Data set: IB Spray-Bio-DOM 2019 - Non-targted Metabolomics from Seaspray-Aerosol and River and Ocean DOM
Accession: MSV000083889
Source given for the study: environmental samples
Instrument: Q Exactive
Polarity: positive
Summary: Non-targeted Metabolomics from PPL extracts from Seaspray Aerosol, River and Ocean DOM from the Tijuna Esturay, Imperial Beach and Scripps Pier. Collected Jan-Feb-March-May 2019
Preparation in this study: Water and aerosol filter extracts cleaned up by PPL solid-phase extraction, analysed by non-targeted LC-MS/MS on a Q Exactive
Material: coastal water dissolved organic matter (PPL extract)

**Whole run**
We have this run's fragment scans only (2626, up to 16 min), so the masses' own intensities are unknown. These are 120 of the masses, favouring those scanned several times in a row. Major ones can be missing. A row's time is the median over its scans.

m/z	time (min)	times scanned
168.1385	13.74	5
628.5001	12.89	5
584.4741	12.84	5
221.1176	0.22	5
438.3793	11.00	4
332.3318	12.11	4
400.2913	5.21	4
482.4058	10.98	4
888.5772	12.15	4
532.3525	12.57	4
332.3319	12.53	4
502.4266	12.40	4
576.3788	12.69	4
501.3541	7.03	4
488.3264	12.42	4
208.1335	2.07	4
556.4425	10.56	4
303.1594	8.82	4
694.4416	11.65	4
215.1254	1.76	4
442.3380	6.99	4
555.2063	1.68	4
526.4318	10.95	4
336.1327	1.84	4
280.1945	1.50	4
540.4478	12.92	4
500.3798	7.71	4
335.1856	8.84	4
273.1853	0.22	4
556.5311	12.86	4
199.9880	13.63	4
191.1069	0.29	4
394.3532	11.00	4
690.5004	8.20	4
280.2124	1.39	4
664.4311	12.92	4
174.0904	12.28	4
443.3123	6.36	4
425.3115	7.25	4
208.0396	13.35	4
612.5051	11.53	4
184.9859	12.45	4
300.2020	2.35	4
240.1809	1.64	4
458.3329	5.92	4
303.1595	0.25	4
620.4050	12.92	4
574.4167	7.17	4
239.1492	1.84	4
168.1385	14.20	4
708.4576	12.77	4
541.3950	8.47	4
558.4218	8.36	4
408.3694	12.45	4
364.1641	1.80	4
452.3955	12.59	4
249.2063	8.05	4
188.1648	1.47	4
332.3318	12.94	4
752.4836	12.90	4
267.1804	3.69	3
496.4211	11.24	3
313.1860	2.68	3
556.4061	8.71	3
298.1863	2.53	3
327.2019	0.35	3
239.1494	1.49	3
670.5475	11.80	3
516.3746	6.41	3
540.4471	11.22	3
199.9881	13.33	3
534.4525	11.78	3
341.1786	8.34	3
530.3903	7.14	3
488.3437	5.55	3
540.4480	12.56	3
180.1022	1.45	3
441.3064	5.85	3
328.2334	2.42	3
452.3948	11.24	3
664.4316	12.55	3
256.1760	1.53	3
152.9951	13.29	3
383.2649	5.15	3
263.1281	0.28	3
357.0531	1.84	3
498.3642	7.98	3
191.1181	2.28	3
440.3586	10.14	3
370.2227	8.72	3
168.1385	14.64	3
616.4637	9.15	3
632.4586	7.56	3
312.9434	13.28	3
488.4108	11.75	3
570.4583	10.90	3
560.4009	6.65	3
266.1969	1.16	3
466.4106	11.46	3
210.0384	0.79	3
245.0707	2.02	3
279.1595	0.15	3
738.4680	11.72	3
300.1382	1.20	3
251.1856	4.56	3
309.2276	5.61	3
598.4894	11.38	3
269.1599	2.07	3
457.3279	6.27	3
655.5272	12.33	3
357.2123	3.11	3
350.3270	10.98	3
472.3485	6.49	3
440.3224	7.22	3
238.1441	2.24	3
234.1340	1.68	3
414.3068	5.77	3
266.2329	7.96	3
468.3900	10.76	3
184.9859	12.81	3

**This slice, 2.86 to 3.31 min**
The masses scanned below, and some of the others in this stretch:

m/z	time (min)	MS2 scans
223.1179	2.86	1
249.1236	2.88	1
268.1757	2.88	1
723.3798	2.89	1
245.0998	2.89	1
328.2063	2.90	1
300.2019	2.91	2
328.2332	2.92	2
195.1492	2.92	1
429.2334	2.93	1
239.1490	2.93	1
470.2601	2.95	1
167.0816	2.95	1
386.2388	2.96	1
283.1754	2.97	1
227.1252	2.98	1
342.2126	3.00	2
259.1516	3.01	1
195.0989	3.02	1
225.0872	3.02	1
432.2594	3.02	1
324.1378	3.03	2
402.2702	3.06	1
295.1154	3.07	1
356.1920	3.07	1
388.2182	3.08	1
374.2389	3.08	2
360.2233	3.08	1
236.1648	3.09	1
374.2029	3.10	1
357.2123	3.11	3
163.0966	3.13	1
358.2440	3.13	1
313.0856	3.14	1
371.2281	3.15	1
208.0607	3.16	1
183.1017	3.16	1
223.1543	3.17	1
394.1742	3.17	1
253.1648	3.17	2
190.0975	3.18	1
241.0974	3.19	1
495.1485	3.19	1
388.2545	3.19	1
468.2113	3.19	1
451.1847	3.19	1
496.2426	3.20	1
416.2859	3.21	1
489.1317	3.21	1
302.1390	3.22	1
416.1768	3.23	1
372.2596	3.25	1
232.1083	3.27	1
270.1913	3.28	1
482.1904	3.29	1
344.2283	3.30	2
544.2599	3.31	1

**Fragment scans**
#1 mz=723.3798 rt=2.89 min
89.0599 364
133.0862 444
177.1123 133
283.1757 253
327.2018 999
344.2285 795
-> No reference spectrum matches. Formula: undetermined. Fragments with one fitting formula: 133.0862 C6H13O3+, 89.0599 C4H9O2+. Commonly read as 133.0862 (polyethylene glycol unit), 89.0599 (polyethylene glycol unit), though other structures fit.

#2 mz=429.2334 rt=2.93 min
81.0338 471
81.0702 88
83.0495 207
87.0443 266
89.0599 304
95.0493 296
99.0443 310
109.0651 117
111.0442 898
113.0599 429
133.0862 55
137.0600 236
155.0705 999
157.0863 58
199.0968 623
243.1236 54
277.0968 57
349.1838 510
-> Ion C18H37O11+, likely [M+H]+ of C18H36O11; structure open.
Assigned peaks:
  199.0968 = C10H15O4+
  157.0863 = C8H13O3+
  155.0705 = C8H11O3+
  137.0600 = C8H9O2+
  133.0862 = C6H13O3+
  113.0599 = C6H9O2+
  111.0442 = C6H7O2+
  109.0651 = C7H9O+
  99.0443 = C5H7O2+
  95.0493 = C6H7O+
  89.0599 = C4H9O2+
  87.0443 = C4H7O2+
  83.0495 = C5H7O+
  81.0702 = C6H9+
  81.0338 = C5H5O+

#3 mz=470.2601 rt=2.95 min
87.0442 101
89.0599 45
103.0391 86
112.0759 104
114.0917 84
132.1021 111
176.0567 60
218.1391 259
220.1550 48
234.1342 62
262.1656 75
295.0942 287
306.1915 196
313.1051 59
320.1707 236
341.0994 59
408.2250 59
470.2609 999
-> Best ion formula, uncertain: C20H40NO11+. This ion alone may not settle the call.
Assigned peaks:
  470.2609 = C20H40NO11+ (precursor)
  320.1707 = C14H26NO7+ (loss of C6H14O4)
  306.1915 = C14H28NO6+ (loss of C6H12O5)
  262.1656 = C12H24NO5+
  234.1342 = C10H20NO5+
  220.1550 = C10H22NO4+
  218.1391 = C10H20NO4+
  132.1021 = C6H14NO2+
  114.0917 = C6H12NO+
  112.0759 = C6H10NO+
  103.0391 = C4H7O3+
  89.0599 = C4H9O2+
  87.0442 = C4H7O2+

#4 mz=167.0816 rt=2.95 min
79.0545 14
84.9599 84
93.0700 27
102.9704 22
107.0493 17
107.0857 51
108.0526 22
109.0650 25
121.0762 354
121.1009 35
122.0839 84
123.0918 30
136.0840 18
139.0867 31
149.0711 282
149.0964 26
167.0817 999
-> Ion C8H11N2O2+, likely [M+H]+ of C8H10N2O2; structure open.
Assigned peaks:
  167.0817 = C8H11N2O2+ (precursor)
  149.0711 = C8H9N2O+ (loss of H2O)
  139.0867 = C7H11N2O+ (loss of CO)
  123.0918 = C7H11N2+ (loss of CO2)
  122.0839 = C7H10N2+•
  121.0762 = C7H9N2+ (loss of CH2O2)
  109.0650 = C7H9O+ (loss of CH2N2O)
  107.0493 = C7H7O+ (loss of CH4N2O)
  93.0700 = C7H9+ (loss of CH2N2O2)
  79.0545 = C6H7+ (loss of C2H4N2O2)

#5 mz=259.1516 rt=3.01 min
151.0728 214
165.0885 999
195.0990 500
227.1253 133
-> Ion C9H19N6O3+, likely [M+H]+ of C9H18N6O3; structure open.
Chance of each structure for C9H18N6O3 [M+H]+:
  COCNc1nc(NCOC)nc(NCOC)n1, p=0.45
  COCNc1nc(N)nc(N(COC)COC)n1, p=0.24
  none of these, p=0.31
Assigned peaks:
  227.1253 = C8H15N6O2+ (loss of CH4O)
  195.0990 = C7H11N6O+
  165.0885 = C6H9N6+

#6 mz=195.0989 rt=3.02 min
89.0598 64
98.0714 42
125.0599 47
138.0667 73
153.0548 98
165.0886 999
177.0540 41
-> Best ion formula, uncertain: C9H16NaO3+. The call may need more than this one scan.
Assigned peaks:
  165.0886 = C8H14NaO2+ (loss of CH2O)
  125.0599 = C7H9O2+
  89.0598 = C4H9O2+ (loss of C5H7NaO)

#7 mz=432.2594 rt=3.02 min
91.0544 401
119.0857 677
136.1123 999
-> Best ion formula, uncertain: C21H38NO8+. The call may need more than this one scan.
Assigned peaks:
  119.0857 = C9H11+
  91.0544 = C7H7+

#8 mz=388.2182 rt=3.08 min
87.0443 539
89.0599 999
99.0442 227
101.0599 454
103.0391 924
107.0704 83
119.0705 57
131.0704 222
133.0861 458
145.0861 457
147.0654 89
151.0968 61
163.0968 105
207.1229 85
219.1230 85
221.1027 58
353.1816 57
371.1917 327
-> Probably not a sample metabolite as such: magnesium adduct ion, MgC17H34NO7+.

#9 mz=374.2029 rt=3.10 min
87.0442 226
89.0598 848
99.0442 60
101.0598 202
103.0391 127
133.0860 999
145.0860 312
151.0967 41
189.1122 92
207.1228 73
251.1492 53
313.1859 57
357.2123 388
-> Best ion formula, uncertain: C14H32NO10+.
Assigned peaks:
  313.1859 = C13H29O8+ (loss of CH3NO2)
  251.1492 = C11H23O6+ (loss of C3H9NO4)
  207.1228 = C9H19O5+ (loss of C5H13NO5)
  189.1122 = C9H17O4+
  151.0967 = C6H15O4+
  145.0860 = C7H13O3+
  133.0860 = C6H13O3+
  103.0391 = C4H7O3+
  101.0598 = C5H9O2+
  99.0442 = C5H7O2+
  89.0598 = C4H9O2+
  87.0442 = C4H7O2+

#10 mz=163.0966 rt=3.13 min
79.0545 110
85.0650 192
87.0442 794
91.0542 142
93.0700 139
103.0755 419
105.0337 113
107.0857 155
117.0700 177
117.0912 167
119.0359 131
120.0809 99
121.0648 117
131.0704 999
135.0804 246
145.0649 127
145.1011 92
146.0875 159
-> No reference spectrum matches. Tentative formulas, best first: C7H15O4+, score 0.90. If right, neutral C7H14O4, [M+H]+. If C7H15O4+: assigned product ions: 131.0704 C6H11O3+, 117.0912 C6H13O2+, 103.0755 C5H11O2+, 91.0542 C7H7+, 87.0442 C4H7O2+, 85.0650 C5H9O+, 79.0545 C6H7+. Precursor loses CH4O to 131.0704, CH2O2 to 117.0912, C2H4O2 to 103.0755.

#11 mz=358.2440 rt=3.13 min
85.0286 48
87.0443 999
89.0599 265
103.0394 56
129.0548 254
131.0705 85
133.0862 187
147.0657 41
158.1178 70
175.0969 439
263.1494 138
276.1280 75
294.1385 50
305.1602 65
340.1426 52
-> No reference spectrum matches. Formula: undetermined. Fragments with one fitting formula: 158.1178 C8H16NO2+, 133.0862 C6H13O3+, 131.0705 C6H11O3+, 129.0548 C6H9O3+, 103.0394 C4H7O3+, 89.0599 C4H9O2+, 87.0443 C4H7O2+. Commonly read as 133.0862 (polyethylene glycol unit), 89.0599 (polyethylene glycol unit), though other structures fit.

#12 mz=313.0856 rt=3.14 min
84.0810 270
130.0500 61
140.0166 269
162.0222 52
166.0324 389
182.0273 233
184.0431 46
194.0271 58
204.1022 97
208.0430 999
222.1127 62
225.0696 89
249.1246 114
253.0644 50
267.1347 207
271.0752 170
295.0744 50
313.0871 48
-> Likely Acetaminophen mercapturate, CC(=O)Nc1ccc(O)c(SCC(NC(C)=O)C(=O)O)c1 (C13H16N2O5S, [M+H]+).
Chance of each structure for C13H16N2O5S [M+H]+:
  Acetaminophen mercapturate, CC(=O)Nc1ccc(O)c(SCC(NC(C)=O)C(=O)O)c1, p=0.73
  none of these, p=0.27
Assigned peaks:
  313.0871 = C13H17N2O5S+ (precursor)
  295.0744 = C13H15N2O4S+ (loss of H2O)
  271.0752 = C11H15N2O4S+ (loss of C2H2O)
  253.0644 = C11H13N2O3S+ (loss of C2H4O2)
  249.1246 = C13H17N2O3+ (loss of O2S)
  225.0696 = C10H13N2O2S+ (loss of C3H4O3)
  222.1127 = C12H16NO3+ (loss of CHNO2S)
  208.0430 = C10H10NO2S+ (loss of C3H7NO3)
  204.1022 = C12H14NO2+ (loss of CH3NO3S)
  194.0271 = C9H8NO2S+ (loss of C4H9NO3)
  184.0431 = C8H10NO2S+ (*Sc1cc(NC(C)=O)ccc1O)
  182.0273 = C8H8NO2S+ (*Sc1cc(NC(C)=O)ccc1O)
  166.0324 = C8H8NOS+ (loss of C5H9NO4)
  162.0222 = C5H8NO3S+ (*SCC(NC(C)=O)C(=O)O)
  140.0166 = C6H6NOS+ (loss of C7H11NO4)
  130.0500 = C5H8NO3+ (*CC(NC(C)=O)C(=O)O)
  84.0810 = C5H10N+

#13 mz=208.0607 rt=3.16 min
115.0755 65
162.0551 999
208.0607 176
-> Ion C10H10NO4+, likely [M+H]+ of C10H9NO4; structure open.
Chance of each structure for C10H9NO4 [M+H]+:
  2-(6-hydroxy-2-oxo-1,3-dihydroindol-3-yl)acetic acid, O=C(O)CC1C(=O)Nc2cc(O)ccc21, p=0.08
  2-(7-hydroxy-2-oxo-1,3-dihydroindol-3-yl)acetic acid, O=C(O)CC1C(=O)Nc2c(O)cccc21, p=0.07
  2-(5-hydroxy-2-oxo-1,3-dihydroindol-3-yl)acetic acid, O=C(O)CC1C(=O)Nc2ccc(O)cc21 (in silico), p=0.05
  none of these, p=0.80
Assigned peaks:
  208.0607 = C10H10NO4+ (precursor)
  162.0551 = C9H8NO2+ (loss of CH2O2)

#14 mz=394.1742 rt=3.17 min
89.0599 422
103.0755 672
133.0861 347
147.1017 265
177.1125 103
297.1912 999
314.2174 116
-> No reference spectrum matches. Formula: undetermined. Precursor loses SO3 to 314.2174. Fragments with one fitting formula: 147.1017 C7H15O3+, 133.0861 C6H13O3+, 103.0755 C5H11O2+, 89.0599 C4H9O2+. Commonly read as 133.0861 (polyethylene glycol unit), 89.0599 (polyethylene glycol unit), though other structures fit.

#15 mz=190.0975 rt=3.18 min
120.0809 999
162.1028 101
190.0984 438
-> Ion formula C10H12N3O+; adduct and structure open.
Assigned peaks:
  190.0984 = C10H12N3O+ (precursor)
  162.1028 = C9H12N3+ (loss of CO)
  120.0809 = C8H10N+ (loss of C2H2N2O)

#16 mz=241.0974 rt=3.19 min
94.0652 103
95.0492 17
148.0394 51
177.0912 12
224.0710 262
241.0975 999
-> Ion C14H13N2O2+, likely [M+H]+ of C14H12N2O2; structure open.
Assigned peaks:
  241.0975 = C14H13N2O2+ (precursor)
  224.0710 = C14H10NO2+ (loss of NH3)
  148.0394 = C8H6NO2+ (loss of C6H7N)
  95.0492 = C6H7O+ (loss of C8H6N2O)
  94.0652 = C6H8N+ (loss of C8H5NO2)

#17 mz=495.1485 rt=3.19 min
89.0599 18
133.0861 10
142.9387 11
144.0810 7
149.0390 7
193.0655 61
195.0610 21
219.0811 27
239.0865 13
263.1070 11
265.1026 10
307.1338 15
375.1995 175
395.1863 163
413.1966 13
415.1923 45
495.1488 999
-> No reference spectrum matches. Formula: undetermined. Precursor loses SO3 to 415.1923. Fragments with one fitting formula: 133.0861 C6H13O3+, 89.0599 C4H9O2+.

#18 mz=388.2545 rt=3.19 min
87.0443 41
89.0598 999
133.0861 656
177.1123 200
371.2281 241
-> [M+NH4]+ of C16H34O9; best candidate, uncertain: Octaethylene glycol, OCCOCCOCCOCCOCCOCCOCCOCCO.
Chance of each structure for C16H34O9 [M+NH4]+:
  Octaethylene glycol, OCCOCCOCCOCCOCCOCCOCCOCCO, p=0.60
  none of these, p=0.40
Assigned peaks:
  371.2281 = C16H35O9+ (loss of NH3)
  177.1123 = C8H17O4+
  133.0861 = C6H13O3+
  89.0598 = C4H9O2+
  87.0443 = C4H7O2+

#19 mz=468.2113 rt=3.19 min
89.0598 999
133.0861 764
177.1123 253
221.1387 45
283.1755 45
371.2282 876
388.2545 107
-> [M+NH4]+ of C16H34O12S; best candidate, uncertain: O=S(=O)(O)OCCOCCOCCOCCOCCOCCOCCOCCO. Class: Organic sulfuric acids and derivatives.
Chance of each structure for C16H34O12S [M+NH4]+:
  O=S(=O)(O)OCCOCCOCCOCCOCCOCCOCCOCCO, p=0.66
  none of these, p=0.34
Assigned peaks:
  371.2282 = C16H35O9+ (loss of H3NO3S)
  283.1755 = C12H27O7+ (loss of C4H11NO5S)
  221.1387 = C10H21O5+
  177.1123 = C8H17O4+
  133.0861 = C6H13O3+
  89.0598 = C4H9O2+

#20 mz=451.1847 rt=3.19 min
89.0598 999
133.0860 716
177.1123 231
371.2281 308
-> Elutes with scan 19, and the two masses fit one molecule, C16H34O12S, as [M+NH4]+ there and [M+H]+ here. [M+H]+ of C16H34O12S; best candidate, uncertain: O=S(=O)(O)OCCOCCOCCOCCOCCOCCOCCOCCO. Class: Organic sulfuric acids and derivatives.
Chance of each structure for C16H34O12S [M+H]+:
  O=S(=O)(O)OCCOCCOCCOCCOCCOCCOCCOCCO, p=0.52
  none of these, p=0.48
Assigned peaks:
  371.2281 = C16H35O9+ (loss of SO3)
  177.1123 = C8H17O4+
  133.0860 = C6H13O3+
  89.0598 = C4H9O2+

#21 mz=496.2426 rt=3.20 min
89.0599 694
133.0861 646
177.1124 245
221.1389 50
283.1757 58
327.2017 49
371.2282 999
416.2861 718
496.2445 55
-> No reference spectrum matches. Formula: undetermined. Precursor loses SO3 to 416.2861. Fragments with one fitting formula: 133.0861 C6H13O3+, 89.0599 C4H9O2+. Commonly read as 133.0861 (polyethylene glycol unit), 89.0599 (polyethylene glycol unit), though other structures fit.

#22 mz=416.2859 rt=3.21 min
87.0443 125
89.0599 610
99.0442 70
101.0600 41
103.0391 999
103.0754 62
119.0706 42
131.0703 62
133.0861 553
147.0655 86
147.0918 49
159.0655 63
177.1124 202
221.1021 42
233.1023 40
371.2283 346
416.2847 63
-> Ion C18H42NO9+, likely [M+NH4]+ of C18H38O9; structure open.
Assigned peaks:
  416.2847 = C18H42NO9+ (precursor)
  371.2283 = C16H35O9+ (loss of C2H7N)
  221.1021 = C9H17O6+
  177.1124 = C8H17O4+
  159.0655 = C7H11O4+
  147.0655 = C6H11O4+
  133.0861 = C6H13O3+
  131.0703 = C6H11O3+
  119.0706 = C5H11O3+
  103.0754 = C5H11O2+
  103.0391 = C4H7O3+
  101.0600 = C5H9O2+
  99.0442 = C5H7O2+
  89.0599 = C4H9O2+
  87.0443 = C4H7O2+

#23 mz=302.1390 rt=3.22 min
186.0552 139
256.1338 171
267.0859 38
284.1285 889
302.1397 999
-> Ion C17H20NO4+, likely [M+H]+ of C17H19NO4; structure open.
Assigned peaks:
  302.1397 = C17H20NO4+ (precursor)
  284.1285 = C17H18NO3+ (loss of H2O)
  256.1338 = C16H18NO2+ (loss of CH2O2)
  186.0552 = C11H8NO2+ (loss of C6H12O2)

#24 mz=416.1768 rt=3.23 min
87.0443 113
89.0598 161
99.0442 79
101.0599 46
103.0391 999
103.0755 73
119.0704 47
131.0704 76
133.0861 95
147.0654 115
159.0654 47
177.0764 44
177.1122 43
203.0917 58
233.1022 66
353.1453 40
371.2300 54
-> Best ion formula, uncertain: C15H30NO12+.
Assigned peaks:
  353.1453 = C14H25O10+ (loss of CH5NO2)
  233.1022 = C10H17O6+ (loss of C5H13NO6)
  203.0917 = C9H15O5+
  177.1122 = C8H17O4+
  177.0764 = C7H13O5+
  159.0654 = C7H11O4+
  147.0654 = C6H11O4+
  133.0861 = C6H13O3+
  131.0704 = C6H11O3+
  119.0704 = C5H11O3+
  103.0755 = C5H11O2+
  103.0391 = C4H7O3+
  101.0599 = C5H9O2+
  99.0442 = C5H7O2+
  89.0598 = C4H9O2+
  87.0443 = C4H7O2+

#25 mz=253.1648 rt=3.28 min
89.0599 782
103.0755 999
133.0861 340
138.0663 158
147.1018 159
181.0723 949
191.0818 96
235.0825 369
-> [M+H]+ of C11H24O6; a weak lead is 2,5,8,11,14-Pentaoxahexadecan-16-ol, COCCOCCOCCOCCOCCO or something close to it. Class: Organooxygen compounds.
Chance of each structure for C11H24O6 [M+H]+:
  2,5,8,11,14-Pentaoxahexadecan-16-ol, COCCOCCOCCOCCOCCO, p=0.20
  none of these, p=0.80
Assigned peaks:
  147.1018 = C7H15O3+ (loss of C4H10O3)
  133.0861 = C6H13O3+ (loss of C5H12O3)
  103.0755 = C5H11O2+ (loss of C6H14O4)
  89.0599 = C4H9O2+ (loss of C7H16O4)

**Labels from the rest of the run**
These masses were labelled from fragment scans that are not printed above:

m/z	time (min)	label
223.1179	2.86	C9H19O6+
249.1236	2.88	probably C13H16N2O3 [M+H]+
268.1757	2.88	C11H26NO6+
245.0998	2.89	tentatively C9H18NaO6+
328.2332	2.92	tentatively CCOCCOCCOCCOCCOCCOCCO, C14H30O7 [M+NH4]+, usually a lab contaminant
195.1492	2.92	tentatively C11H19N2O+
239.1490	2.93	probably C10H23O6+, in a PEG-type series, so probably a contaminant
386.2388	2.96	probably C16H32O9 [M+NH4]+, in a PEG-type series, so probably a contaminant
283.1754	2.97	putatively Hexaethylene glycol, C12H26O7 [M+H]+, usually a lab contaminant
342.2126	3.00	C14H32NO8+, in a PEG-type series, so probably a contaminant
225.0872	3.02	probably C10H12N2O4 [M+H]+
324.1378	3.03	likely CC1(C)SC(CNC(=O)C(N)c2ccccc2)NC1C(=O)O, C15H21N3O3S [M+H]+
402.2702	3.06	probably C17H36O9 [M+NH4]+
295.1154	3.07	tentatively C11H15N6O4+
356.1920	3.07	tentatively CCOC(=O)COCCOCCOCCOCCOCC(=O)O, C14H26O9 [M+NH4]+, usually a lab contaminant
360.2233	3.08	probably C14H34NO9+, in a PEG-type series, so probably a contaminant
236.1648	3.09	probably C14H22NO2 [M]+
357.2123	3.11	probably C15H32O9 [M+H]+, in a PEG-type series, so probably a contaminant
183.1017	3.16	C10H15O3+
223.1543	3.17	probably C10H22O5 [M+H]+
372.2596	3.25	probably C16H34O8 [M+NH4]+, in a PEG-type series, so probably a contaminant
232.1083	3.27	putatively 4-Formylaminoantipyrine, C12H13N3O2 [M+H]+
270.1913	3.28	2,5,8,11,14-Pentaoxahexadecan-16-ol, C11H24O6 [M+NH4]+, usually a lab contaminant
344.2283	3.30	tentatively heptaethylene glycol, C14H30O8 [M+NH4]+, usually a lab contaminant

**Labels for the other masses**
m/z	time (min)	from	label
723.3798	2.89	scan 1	unknown
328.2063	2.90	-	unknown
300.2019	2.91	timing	probably [M+NH4]+ of the molecule that gives 283.1754 (putatively Hexaethylene glycol), usually a lab contaminant
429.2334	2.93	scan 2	probably C18H36O11 [M+H]+
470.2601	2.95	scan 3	tentatively C20H40NO11+
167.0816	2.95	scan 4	probably C8H10N2O2 [M+H]+
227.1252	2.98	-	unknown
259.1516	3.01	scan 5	probably C9H18N6O3 [M+H]+
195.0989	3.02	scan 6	tentatively C9H16NaO3+
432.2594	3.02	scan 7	tentatively C21H38NO8+
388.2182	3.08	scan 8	probably a magnesium adduct ion
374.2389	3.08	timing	probably [M+NH4]+ of the molecule that gives 357.2123 (C15H32O9), in a PEG-type series, so probably a contaminant
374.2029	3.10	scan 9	tentatively C14H32NO10+
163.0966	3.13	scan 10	unknown
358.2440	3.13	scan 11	unknown
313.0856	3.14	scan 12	likely Acetaminophen mercapturate, C13H16N2O5S [M+H]+
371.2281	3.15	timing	probably [M+H]+ of the molecule that gives 388.2545 (tentatively Octaethylene glycol), usually a lab contaminant
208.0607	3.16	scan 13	probably C10H9NO4 [M+H]+
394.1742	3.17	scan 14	unknown
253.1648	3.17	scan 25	tentatively 2,5,8,11,14-Pentaoxahexadecan-16-ol or an isomer, C11H24O6 [M+H]+, usually a lab contaminant
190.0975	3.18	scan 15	C10H12N3O+
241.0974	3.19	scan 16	probably C14H12N2O2 [M+H]+
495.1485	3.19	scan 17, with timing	probably [M+2Na-H]+ of the molecule that gives 451.1847 (tentatively O=S(=O)(O)OCCOCCOCCOCCOCCOCCOCCOCCO), usually a lab contaminant
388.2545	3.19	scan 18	tentatively Octaethylene glycol, C16H34O9 [M+NH4]+, usually a lab contaminant
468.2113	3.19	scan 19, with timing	probably [M+NH4]+ of the molecule that gives 451.1847 (tentatively O=S(=O)(O)OCCOCCOCCOCCOCCOCCOCCOCCO), usually a lab contaminant
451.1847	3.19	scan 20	tentatively O=S(=O)(O)OCCOCCOCCOCCOCCOCCOCCOCCO, C16H34O12S [M+H]+, usually a lab contaminant
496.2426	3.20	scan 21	unknown
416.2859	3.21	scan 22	probably C18H38O9 [M+NH4]+, in a PEG-type series, so probably a contaminant
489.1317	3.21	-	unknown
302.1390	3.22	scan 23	probably C17H19NO4 [M+H]+
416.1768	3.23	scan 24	tentatively C15H30NO12+
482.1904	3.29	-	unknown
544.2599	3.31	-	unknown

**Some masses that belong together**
- At 2.97 min, 2 masses probably come from one molecule, putatively Hexaethylene glycol (C12H26O7), usually a lab contaminant: 283.1754 [M+H]+ and 300.2019 [M+NH4]+.
- At 3.11 min, 2 masses probably come from one molecule, C15H32O9, in a PEG-type series, so probably a contaminant: 357.2123 [M+H]+ and 374.2389 [M+NH4]+.
- At 3.19 min, 2 masses probably come from one molecule, tentatively Octaethylene glycol (C16H34O9), usually a lab contaminant: 388.2545 [M+NH4]+ and 371.2281 [M+H]+.
- At 3.19 min, 3 masses probably come from one molecule, tentatively O=S(=O)(O)OCCOCCOCCOCCOCCOCCOCCOCCO (C16H34O12S), usually a lab contaminant: 451.1847 [M+H]+, 468.2113 [M+NH4]+ and 495.1485 [M+2Na-H]+.